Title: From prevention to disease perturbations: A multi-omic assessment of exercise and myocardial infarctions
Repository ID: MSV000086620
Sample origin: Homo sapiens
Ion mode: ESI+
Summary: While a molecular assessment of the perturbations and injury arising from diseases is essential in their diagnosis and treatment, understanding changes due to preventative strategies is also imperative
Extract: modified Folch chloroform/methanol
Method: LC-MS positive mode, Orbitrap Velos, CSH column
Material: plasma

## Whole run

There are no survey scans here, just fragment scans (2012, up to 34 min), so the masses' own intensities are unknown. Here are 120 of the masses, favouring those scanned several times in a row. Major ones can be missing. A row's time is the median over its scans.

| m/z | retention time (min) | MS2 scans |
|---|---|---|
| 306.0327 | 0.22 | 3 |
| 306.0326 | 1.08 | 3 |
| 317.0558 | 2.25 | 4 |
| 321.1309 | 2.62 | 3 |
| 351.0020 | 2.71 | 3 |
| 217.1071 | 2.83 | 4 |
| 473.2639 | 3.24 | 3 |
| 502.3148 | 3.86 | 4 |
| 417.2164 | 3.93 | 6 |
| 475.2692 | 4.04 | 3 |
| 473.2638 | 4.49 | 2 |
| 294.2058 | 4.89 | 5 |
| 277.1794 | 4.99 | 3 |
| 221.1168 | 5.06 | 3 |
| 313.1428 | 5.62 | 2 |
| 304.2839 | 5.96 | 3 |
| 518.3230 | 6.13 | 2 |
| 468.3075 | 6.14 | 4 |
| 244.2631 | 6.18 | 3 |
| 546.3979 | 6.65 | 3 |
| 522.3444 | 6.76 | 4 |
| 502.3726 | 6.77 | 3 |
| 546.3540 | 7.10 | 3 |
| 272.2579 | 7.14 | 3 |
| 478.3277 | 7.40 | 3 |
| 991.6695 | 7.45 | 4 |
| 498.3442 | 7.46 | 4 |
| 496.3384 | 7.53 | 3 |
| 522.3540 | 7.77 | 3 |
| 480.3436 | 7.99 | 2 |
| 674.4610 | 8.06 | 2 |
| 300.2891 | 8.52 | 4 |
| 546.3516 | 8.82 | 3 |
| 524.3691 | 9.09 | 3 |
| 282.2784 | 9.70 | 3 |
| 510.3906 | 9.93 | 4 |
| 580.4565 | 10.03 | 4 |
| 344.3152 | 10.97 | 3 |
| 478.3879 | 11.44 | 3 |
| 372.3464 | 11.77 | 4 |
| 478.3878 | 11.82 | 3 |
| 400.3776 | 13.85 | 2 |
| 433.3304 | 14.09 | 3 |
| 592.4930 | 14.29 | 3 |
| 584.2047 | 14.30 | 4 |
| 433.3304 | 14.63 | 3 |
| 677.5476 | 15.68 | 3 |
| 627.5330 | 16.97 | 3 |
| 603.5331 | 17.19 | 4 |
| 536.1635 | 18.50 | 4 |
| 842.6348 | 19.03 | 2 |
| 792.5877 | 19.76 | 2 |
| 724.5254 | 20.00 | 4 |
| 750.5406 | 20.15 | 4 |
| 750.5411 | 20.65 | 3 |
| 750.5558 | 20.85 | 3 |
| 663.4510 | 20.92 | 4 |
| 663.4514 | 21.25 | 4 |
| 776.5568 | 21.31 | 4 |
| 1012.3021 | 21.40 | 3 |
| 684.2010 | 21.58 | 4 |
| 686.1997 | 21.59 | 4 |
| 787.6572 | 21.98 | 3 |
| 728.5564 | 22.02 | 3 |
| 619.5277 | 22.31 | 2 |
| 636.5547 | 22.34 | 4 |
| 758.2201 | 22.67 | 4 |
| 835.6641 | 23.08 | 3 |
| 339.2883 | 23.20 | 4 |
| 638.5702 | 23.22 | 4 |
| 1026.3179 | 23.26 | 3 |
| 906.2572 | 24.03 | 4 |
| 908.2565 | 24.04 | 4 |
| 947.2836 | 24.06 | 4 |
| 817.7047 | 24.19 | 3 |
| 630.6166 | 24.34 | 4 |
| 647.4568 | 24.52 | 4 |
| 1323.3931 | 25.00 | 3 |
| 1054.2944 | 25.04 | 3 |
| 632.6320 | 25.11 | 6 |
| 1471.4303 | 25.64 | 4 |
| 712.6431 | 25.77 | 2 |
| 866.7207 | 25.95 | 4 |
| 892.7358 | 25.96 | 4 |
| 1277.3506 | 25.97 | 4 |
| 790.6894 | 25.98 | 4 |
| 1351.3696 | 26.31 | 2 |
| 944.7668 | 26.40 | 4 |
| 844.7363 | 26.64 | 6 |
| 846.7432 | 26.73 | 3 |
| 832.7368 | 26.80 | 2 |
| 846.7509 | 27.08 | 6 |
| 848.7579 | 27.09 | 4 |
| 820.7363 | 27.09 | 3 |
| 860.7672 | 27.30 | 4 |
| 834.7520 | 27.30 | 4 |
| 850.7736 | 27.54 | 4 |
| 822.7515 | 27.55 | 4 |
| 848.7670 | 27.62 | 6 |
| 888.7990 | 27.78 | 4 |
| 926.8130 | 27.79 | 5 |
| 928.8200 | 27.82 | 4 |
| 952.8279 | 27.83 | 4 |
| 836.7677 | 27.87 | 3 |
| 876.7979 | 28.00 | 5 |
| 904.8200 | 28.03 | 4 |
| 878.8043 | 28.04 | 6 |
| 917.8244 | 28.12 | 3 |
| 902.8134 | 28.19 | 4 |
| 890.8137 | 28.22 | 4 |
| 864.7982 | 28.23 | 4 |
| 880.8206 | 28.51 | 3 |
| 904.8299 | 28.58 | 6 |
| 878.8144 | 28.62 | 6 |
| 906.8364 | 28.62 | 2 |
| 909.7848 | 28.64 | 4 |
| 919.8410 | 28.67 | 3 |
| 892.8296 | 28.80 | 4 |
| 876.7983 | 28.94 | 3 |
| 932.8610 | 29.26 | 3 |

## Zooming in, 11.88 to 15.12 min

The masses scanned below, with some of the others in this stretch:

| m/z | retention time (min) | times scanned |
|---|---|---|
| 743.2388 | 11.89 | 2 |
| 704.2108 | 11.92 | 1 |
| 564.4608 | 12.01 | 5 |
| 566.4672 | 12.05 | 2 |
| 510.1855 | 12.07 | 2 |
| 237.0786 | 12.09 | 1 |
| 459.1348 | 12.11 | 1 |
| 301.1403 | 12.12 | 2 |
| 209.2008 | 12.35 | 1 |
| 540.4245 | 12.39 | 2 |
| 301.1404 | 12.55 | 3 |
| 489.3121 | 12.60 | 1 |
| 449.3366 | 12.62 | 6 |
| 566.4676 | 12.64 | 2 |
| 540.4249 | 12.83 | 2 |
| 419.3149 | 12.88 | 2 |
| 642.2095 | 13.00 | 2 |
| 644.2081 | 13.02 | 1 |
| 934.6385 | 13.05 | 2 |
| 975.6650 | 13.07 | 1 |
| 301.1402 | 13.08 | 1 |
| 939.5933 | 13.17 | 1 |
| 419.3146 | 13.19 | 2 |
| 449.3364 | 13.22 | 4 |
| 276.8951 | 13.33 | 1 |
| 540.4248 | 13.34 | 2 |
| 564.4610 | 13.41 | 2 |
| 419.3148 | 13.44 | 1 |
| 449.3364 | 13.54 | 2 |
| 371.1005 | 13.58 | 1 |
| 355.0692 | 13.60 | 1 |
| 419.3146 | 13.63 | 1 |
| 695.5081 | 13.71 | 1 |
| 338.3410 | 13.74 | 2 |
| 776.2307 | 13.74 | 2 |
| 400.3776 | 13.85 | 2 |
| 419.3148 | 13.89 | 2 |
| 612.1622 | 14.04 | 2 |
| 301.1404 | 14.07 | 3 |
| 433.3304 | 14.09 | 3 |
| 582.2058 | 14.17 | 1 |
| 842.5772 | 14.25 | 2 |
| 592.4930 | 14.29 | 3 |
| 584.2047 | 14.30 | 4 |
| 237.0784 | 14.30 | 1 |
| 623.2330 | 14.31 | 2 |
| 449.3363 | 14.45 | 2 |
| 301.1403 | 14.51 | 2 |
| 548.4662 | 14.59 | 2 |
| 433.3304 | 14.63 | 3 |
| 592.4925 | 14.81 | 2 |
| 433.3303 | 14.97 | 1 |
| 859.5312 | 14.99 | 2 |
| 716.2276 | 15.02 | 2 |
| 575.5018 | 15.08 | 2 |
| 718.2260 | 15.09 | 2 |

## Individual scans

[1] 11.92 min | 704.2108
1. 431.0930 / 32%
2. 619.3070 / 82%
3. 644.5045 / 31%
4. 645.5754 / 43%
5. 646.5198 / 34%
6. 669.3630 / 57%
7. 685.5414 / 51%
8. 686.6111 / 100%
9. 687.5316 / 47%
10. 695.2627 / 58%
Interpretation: Reads as siloxane background ion. This scan alone may not settle the call. (p = 0.93)

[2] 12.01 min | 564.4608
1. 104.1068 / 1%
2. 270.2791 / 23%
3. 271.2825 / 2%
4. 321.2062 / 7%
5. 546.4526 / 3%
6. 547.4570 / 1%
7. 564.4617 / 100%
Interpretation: C34H62NO5+ fits the precursor's mass; [M+H]+ of C34H61NO5. Structure not assigned.
Fragment ions: 104.1068 = C5H14NO+; 270.2791 = C17H36NO+; 321.2062 = C19H29O4+; 546.4526 = C34H60NO4+; 564.4617 = C34H62NO5+ precursor

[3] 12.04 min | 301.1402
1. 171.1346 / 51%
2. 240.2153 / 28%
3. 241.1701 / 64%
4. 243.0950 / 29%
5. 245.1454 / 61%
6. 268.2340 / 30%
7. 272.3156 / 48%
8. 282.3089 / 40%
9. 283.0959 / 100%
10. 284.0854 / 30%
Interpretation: The ion is C16H22NaO4+. This scan alone may not settle the call.

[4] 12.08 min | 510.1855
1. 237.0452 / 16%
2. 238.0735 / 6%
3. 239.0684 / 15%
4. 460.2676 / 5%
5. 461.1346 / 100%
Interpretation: Ranked ion formulas (unconfirmed): C26H28N3O8+, score 0.36.

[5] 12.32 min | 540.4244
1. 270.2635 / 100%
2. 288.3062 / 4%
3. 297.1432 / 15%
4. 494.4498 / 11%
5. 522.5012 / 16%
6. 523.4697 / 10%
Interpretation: Best ion formula, uncertain: C31H58NO6+. This scan alone may not settle the call. Some main peaks are unassigned, so the spectrum may be mixed.

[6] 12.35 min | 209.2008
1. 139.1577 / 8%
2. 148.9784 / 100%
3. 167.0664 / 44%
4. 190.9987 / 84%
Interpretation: Reads as siloxane background ion. This scan alone may not settle the call. (p = 0.93)

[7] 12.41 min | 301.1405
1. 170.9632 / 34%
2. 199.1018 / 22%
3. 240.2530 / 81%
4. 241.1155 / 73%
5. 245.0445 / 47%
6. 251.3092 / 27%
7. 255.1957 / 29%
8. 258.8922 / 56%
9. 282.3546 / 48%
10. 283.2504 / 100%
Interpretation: Best ion formula, uncertain: C16H22NaO4+. This scan alone may not settle the call.

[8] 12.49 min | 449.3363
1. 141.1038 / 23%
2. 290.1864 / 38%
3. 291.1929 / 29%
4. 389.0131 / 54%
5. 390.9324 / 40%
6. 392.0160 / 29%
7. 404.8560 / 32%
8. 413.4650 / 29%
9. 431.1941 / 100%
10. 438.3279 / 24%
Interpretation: Best ion formula, uncertain: C26H45N2O4+. This scan alone may not settle the call. Some main peaks are unassigned, so the spectrum may be mixed.

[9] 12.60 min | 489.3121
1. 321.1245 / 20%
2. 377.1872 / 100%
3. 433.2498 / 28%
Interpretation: Ion C29H46O4P+, likely [M+H]+ of C29H45O4P; structure open. (p = 0.92).
Candidates for C29H45O4P [M+H]+, with the chance of each: bis(2,4-ditert-butylphenyl) methyl phosphate, COP(=O)(Oc1ccc(C(C)(C)C)cc1C(C)(C)C)Oc1ccc(C(C)(C)C)cc1C(C)(C)C: 0.37; not listed: 0.63
Fragment ions: 321.1245 = C17H22O4P+; 377.1872 = C21H30O4P+; 433.2498 = C25H38O4P+

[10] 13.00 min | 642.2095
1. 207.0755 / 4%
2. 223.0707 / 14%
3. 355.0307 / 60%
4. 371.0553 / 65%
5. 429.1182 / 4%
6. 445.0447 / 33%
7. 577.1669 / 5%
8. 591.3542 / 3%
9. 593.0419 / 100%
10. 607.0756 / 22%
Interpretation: Reads as siloxane background ion. This scan alone may not settle the call. (p = 0.93)

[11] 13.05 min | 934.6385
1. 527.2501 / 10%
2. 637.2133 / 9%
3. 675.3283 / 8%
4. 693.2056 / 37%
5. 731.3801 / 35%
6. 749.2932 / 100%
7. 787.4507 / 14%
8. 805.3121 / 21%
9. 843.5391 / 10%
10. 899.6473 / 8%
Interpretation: Best ion formula, uncertain: C56H88NO10+. This scan alone may not settle the call. Some main peaks are unassigned, so the spectrum may be mixed.

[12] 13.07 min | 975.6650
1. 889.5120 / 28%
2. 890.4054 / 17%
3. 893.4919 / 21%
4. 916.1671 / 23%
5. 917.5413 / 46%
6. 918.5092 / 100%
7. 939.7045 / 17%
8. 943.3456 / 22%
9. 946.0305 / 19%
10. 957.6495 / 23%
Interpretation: Best ion formula, uncertain: C58H91N2O10+. Another ion of the same compound would help confirm this. Some main peaks are unassigned, so the spectrum may be mixed.

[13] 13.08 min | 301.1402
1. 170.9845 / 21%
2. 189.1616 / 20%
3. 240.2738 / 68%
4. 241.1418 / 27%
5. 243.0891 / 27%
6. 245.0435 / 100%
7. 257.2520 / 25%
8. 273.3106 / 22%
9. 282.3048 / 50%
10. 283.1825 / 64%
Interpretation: Best ion formula, uncertain: C16H22NaO4+.

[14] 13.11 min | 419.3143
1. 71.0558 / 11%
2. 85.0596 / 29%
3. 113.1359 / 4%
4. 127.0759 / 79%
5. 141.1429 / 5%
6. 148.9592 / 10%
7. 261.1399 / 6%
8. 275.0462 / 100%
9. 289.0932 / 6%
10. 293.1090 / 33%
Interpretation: Best ion formula, uncertain: C26H43O4+. Some main peaks are unassigned, so the spectrum may be mixed.

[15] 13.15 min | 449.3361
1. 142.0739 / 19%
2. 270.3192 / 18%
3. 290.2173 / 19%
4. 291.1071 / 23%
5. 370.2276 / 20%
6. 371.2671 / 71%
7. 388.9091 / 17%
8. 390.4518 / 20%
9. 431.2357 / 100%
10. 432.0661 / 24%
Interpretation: Best ion formula, uncertain: C26H45N2O4+. This scan alone may not settle the call. Some main peaks are unassigned, so the spectrum may be mixed.

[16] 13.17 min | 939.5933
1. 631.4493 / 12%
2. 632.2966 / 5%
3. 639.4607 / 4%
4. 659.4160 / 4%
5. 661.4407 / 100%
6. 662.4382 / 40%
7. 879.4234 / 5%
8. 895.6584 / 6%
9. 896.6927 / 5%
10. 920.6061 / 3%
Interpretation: Tentatively CC(C)(C)c1cc(CCC(=O)OCC(CO)(COC(=O)CCc2cc(C(C)(C)C)c(O)c(C(C)(C)C)c2)COC(=O)CCc2cc(C(C)(C)C)c(O)c(C(C)(C)C)c2)cc(C(C)(C)C)c1O (C56H84O10, [M+Na]+). Another ion of the same compound would help confirm this. (p = 0.61).
Fragment ions: 661.4407 = C40H62NaO6+

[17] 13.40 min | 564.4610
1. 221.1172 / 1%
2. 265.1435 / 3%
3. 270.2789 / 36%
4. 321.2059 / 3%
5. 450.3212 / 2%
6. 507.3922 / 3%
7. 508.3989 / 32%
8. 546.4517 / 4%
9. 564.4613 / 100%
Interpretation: Formula C34H61NO5 ([M+H]+), rings plus double bonds: 5. No structure assigned.
Fragment ions: 221.1172 = C13H17O3+; 265.1435 = C15H21O4+; 270.2789 = C17H36NO+; 321.2059 = C19H29O4+; 450.3212 = C26H44NO5+; 508.3989 = C30H54NO5+; 546.4517 = C34H60NO4+; 564.4613 = C34H62NO5+ precursor

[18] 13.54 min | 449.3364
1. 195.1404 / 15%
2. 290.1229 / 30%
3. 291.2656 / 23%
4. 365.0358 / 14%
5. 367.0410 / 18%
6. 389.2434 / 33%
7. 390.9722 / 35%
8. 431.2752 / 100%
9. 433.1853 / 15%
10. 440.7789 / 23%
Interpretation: Best ion formula, uncertain: C26H45N2O4+. This scan alone may not settle the call. Some main peaks are unassigned, so the spectrum may be mixed.

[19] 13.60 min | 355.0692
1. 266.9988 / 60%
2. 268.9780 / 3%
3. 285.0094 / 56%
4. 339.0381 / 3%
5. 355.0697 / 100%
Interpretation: Reads as siloxane background ion. (p = 0.95)

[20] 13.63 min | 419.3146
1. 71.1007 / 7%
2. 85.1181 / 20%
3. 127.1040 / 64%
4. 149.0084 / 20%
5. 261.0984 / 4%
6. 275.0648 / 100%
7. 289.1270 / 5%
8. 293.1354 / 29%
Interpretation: The ion is C26H43O4+. This scan alone may not settle the call. Some main peaks are unassigned, so the spectrum may be mixed.

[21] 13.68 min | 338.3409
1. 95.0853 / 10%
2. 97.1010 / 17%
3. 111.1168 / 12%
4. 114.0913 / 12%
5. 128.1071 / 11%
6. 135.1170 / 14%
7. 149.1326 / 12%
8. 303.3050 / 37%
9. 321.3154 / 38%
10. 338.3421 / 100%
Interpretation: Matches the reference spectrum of FA 22:1 amide: C22H43NO, ion [M+H]+. Belongs to fatty acid amide.
Fragment ions: 97.1010 = C7H13+; 111.1168 = C8H15+; 114.0913 = C6H12NO+; 128.1071 = C7H14NO+; 135.1170 = C10H15+; 149.1326 = C11H17+; 303.3050 = C22H39+; 321.3154 = C22H41O+; 338.3421 = C22H44NO+ precursor

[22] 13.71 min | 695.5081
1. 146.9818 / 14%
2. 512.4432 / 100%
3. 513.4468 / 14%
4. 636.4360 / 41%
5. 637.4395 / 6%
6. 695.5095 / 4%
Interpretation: Ion C37H73N2NaO6P+, likely [M+Na]+ of C37H73N2O6P; structure open. (p = 0.96). Likely class: Sphingolipids.
Fragment ions: 146.9818 = C2H5NaO4P+; 512.4432 = C32H59NNaO2+; 636.4360 = C34H64NNaO6P+; 695.5095 = C37H73N2NaO6P+ precursor

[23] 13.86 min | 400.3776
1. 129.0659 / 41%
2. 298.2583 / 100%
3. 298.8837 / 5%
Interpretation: The ion is C24H50NO3+. Some main peaks are unassigned, so the spectrum may be mixed.

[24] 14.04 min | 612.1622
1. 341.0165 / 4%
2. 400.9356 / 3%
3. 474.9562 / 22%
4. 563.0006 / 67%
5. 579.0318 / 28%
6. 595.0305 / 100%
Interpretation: Reads as siloxane background ion. This scan alone may not settle the call. (p = 0.93)

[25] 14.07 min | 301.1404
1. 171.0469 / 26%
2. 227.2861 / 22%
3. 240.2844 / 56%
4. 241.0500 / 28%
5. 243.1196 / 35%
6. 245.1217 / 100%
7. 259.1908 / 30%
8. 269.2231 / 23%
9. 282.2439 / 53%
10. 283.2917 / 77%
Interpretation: Best ion formula, uncertain: C16H22NaO4+.

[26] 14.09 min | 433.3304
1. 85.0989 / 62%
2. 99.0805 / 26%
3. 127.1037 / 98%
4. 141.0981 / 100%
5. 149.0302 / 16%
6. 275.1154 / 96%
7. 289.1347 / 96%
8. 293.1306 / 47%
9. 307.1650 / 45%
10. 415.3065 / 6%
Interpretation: Best ion formula, uncertain: C27H45O4+. This scan alone may not settle the call. Some main peaks are unassigned, so the spectrum may be mixed.

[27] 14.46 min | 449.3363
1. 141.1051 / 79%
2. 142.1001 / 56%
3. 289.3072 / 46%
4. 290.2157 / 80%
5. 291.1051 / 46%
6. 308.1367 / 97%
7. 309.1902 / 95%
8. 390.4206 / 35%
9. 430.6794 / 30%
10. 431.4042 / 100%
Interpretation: Best ion formula, uncertain: C26H45N2O4+. This scan alone may not settle the call. Some main peaks are unassigned, so the spectrum may be mixed.

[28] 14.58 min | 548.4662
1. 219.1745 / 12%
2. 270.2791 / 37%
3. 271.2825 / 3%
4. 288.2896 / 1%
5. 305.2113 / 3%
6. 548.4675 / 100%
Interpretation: Level 4: C34H62NO4+.
Fragment ions: 219.1745 = C15H23O+; 270.2791 = C17H36NO+; 305.2113 = C19H29O3+; 548.4675 = C34H62NO4+ precursor

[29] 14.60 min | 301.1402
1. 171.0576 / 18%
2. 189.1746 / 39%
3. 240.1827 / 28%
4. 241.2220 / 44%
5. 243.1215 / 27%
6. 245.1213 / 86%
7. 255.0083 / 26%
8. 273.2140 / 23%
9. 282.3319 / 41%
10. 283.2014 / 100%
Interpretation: Best ion formula, uncertain: C16H22NaO4+. This scan alone may not settle the call.

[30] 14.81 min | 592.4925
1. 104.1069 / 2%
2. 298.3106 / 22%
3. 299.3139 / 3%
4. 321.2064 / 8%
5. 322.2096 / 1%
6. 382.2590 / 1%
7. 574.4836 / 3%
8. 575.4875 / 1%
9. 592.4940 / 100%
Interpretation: Ion C36H66NO5+; neutral C36H65NO5, RDBE 5; structure open.
Fragment ions: 104.1069 = C5H14NO+; 298.3106 = C19H40NO+; 321.2064 = C19H29O4+; 382.2590 = C21H36NO5+; 574.4836 = C36H64NO4+; 592.4940 = C36H66NO5+ precursor

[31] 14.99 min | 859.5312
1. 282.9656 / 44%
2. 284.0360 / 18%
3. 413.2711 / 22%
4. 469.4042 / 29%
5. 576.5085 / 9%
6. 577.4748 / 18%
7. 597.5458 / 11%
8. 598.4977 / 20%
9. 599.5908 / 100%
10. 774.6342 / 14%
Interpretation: Best ion formula, uncertain: C45H80O13P+. This scan alone may not settle the call.

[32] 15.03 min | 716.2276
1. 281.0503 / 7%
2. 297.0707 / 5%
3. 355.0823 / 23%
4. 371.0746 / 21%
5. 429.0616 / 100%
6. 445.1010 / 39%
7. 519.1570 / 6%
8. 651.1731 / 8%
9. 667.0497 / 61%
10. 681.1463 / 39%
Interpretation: Reads as siloxane background ion. This scan alone may not settle the call. (p = 0.93)

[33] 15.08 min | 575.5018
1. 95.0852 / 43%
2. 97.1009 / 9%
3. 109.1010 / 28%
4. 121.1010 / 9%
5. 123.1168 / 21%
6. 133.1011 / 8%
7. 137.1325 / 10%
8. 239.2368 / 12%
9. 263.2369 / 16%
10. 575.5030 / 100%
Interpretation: The ion is C37H67O4+. (p = 0.99). Likely class: Glycerolipids.
Fragment ions: 95.0852 = C7H11+; 97.1009 = C7H13+; 109.1010 = C8H13+; 121.1010 = C9H13+; 123.1168 = C9H15+; 133.1011 = C10H13+; 137.1325 = C10H17+; 239.2368 = C16H31O+; 263.2369 = C18H31O+; 575.5030 = C37H67O4+ precursor

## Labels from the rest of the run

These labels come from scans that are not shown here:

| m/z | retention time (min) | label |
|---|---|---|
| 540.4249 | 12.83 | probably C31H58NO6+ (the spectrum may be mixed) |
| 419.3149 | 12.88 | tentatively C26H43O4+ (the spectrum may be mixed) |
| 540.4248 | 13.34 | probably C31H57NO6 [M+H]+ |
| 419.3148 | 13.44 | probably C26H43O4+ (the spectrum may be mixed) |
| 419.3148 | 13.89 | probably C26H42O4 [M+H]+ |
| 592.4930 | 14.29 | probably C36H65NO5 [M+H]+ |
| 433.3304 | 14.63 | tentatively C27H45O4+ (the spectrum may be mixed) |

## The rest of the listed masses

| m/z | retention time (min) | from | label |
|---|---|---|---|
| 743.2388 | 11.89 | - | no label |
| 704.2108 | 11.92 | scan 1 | probably a siloxane background ion |
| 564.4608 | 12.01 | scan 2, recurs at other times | probably C34H61NO5 [M+H]+ (perhaps background, or a peak's tail) |
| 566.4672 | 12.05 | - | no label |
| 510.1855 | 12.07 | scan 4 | no label |
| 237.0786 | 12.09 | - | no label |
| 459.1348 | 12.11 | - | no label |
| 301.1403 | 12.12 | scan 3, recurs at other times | probably C16H22NaO4+ (perhaps background, or a peak's tail) |
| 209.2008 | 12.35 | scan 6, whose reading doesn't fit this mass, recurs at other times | no label (perhaps background, or a peak's tail) |
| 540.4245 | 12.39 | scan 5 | tentatively C31H58NO6+ (the spectrum may be mixed) |
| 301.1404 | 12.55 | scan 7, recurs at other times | tentatively C16H22NaO4+ (perhaps background, or a peak's tail) |
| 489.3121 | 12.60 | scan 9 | probably C29H45O4P [M+H]+ |
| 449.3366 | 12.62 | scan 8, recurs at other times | tentatively C26H45N2O4+ (the spectrum may be mixed) (perhaps background, or a peak's tail) |
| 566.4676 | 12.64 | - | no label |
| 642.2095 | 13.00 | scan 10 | probably a siloxane background ion |
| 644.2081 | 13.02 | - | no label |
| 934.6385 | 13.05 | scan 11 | tentatively C56H88NO10+ (the spectrum may be mixed) |
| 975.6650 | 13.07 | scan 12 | tentatively C58H91N2O10+ (the spectrum may be mixed) |
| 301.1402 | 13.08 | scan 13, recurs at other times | tentatively C16H22NaO4+ (perhaps background, or a peak's tail) |
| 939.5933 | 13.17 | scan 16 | tentatively CC(C)(C)c1cc(CCC(=O)OCC(CO)(COC(=O)CCc2cc(C(C)(C)C)c(O)c(C(C)(C)C)c2)COC(=O)CCc2cc(C(C)(C)C)c(O)c(C(C)(C)C)c2)cc(C(C)(C)C)c1O, C56H84O10 [M+Na]+, usually a lab contaminant |
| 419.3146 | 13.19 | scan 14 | tentatively C26H43O4+ (the spectrum may be mixed) |
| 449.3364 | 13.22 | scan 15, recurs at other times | tentatively C26H45N2O4+ (the spectrum may be mixed) (perhaps background, or a peak's tail) |
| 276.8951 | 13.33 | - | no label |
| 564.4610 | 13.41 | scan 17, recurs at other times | probably C34H61NO5 [M+H]+ (perhaps background, or a peak's tail) |
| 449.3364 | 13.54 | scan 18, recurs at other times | tentatively C26H45N2O4+ (the spectrum may be mixed) (perhaps background, or a peak's tail) |
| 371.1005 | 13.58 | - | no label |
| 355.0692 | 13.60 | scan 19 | probably a siloxane background ion |
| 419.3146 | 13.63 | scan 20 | probably C26H43O4+ (the spectrum may be mixed) |
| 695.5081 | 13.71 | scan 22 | probably C37H73N2O6P [M+Na]+ |
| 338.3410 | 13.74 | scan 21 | putatively FA 22:1 amide, C22H43NO [M+H]+, usually a lab contaminant |
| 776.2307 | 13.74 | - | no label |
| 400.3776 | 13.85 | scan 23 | probably C24H50NO3+ (the spectrum may be mixed) |
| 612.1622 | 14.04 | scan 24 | probably a siloxane background ion |
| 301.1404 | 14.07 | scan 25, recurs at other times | tentatively C16H22NaO4+ (perhaps background, or a peak's tail) |
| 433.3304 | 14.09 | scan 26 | tentatively C27H45O4+ (the spectrum may be mixed) |
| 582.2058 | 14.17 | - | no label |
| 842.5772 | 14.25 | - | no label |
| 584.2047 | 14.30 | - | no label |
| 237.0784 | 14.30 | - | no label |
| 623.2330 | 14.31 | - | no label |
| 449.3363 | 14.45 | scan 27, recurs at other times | tentatively C26H45N2O4+ (the spectrum may be mixed) (perhaps background, or a peak's tail) |
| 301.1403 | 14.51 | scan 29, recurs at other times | tentatively C16H22NaO4+ (perhaps background, or a peak's tail) |
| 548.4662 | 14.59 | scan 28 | C34H62NO4+ |
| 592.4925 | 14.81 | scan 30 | C36H66NO5+ |
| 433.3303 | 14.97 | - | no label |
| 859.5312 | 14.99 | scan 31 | tentatively C45H80O13P+ |
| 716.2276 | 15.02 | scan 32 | probably a siloxane background ion |
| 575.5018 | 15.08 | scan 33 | C37H67O4+ |
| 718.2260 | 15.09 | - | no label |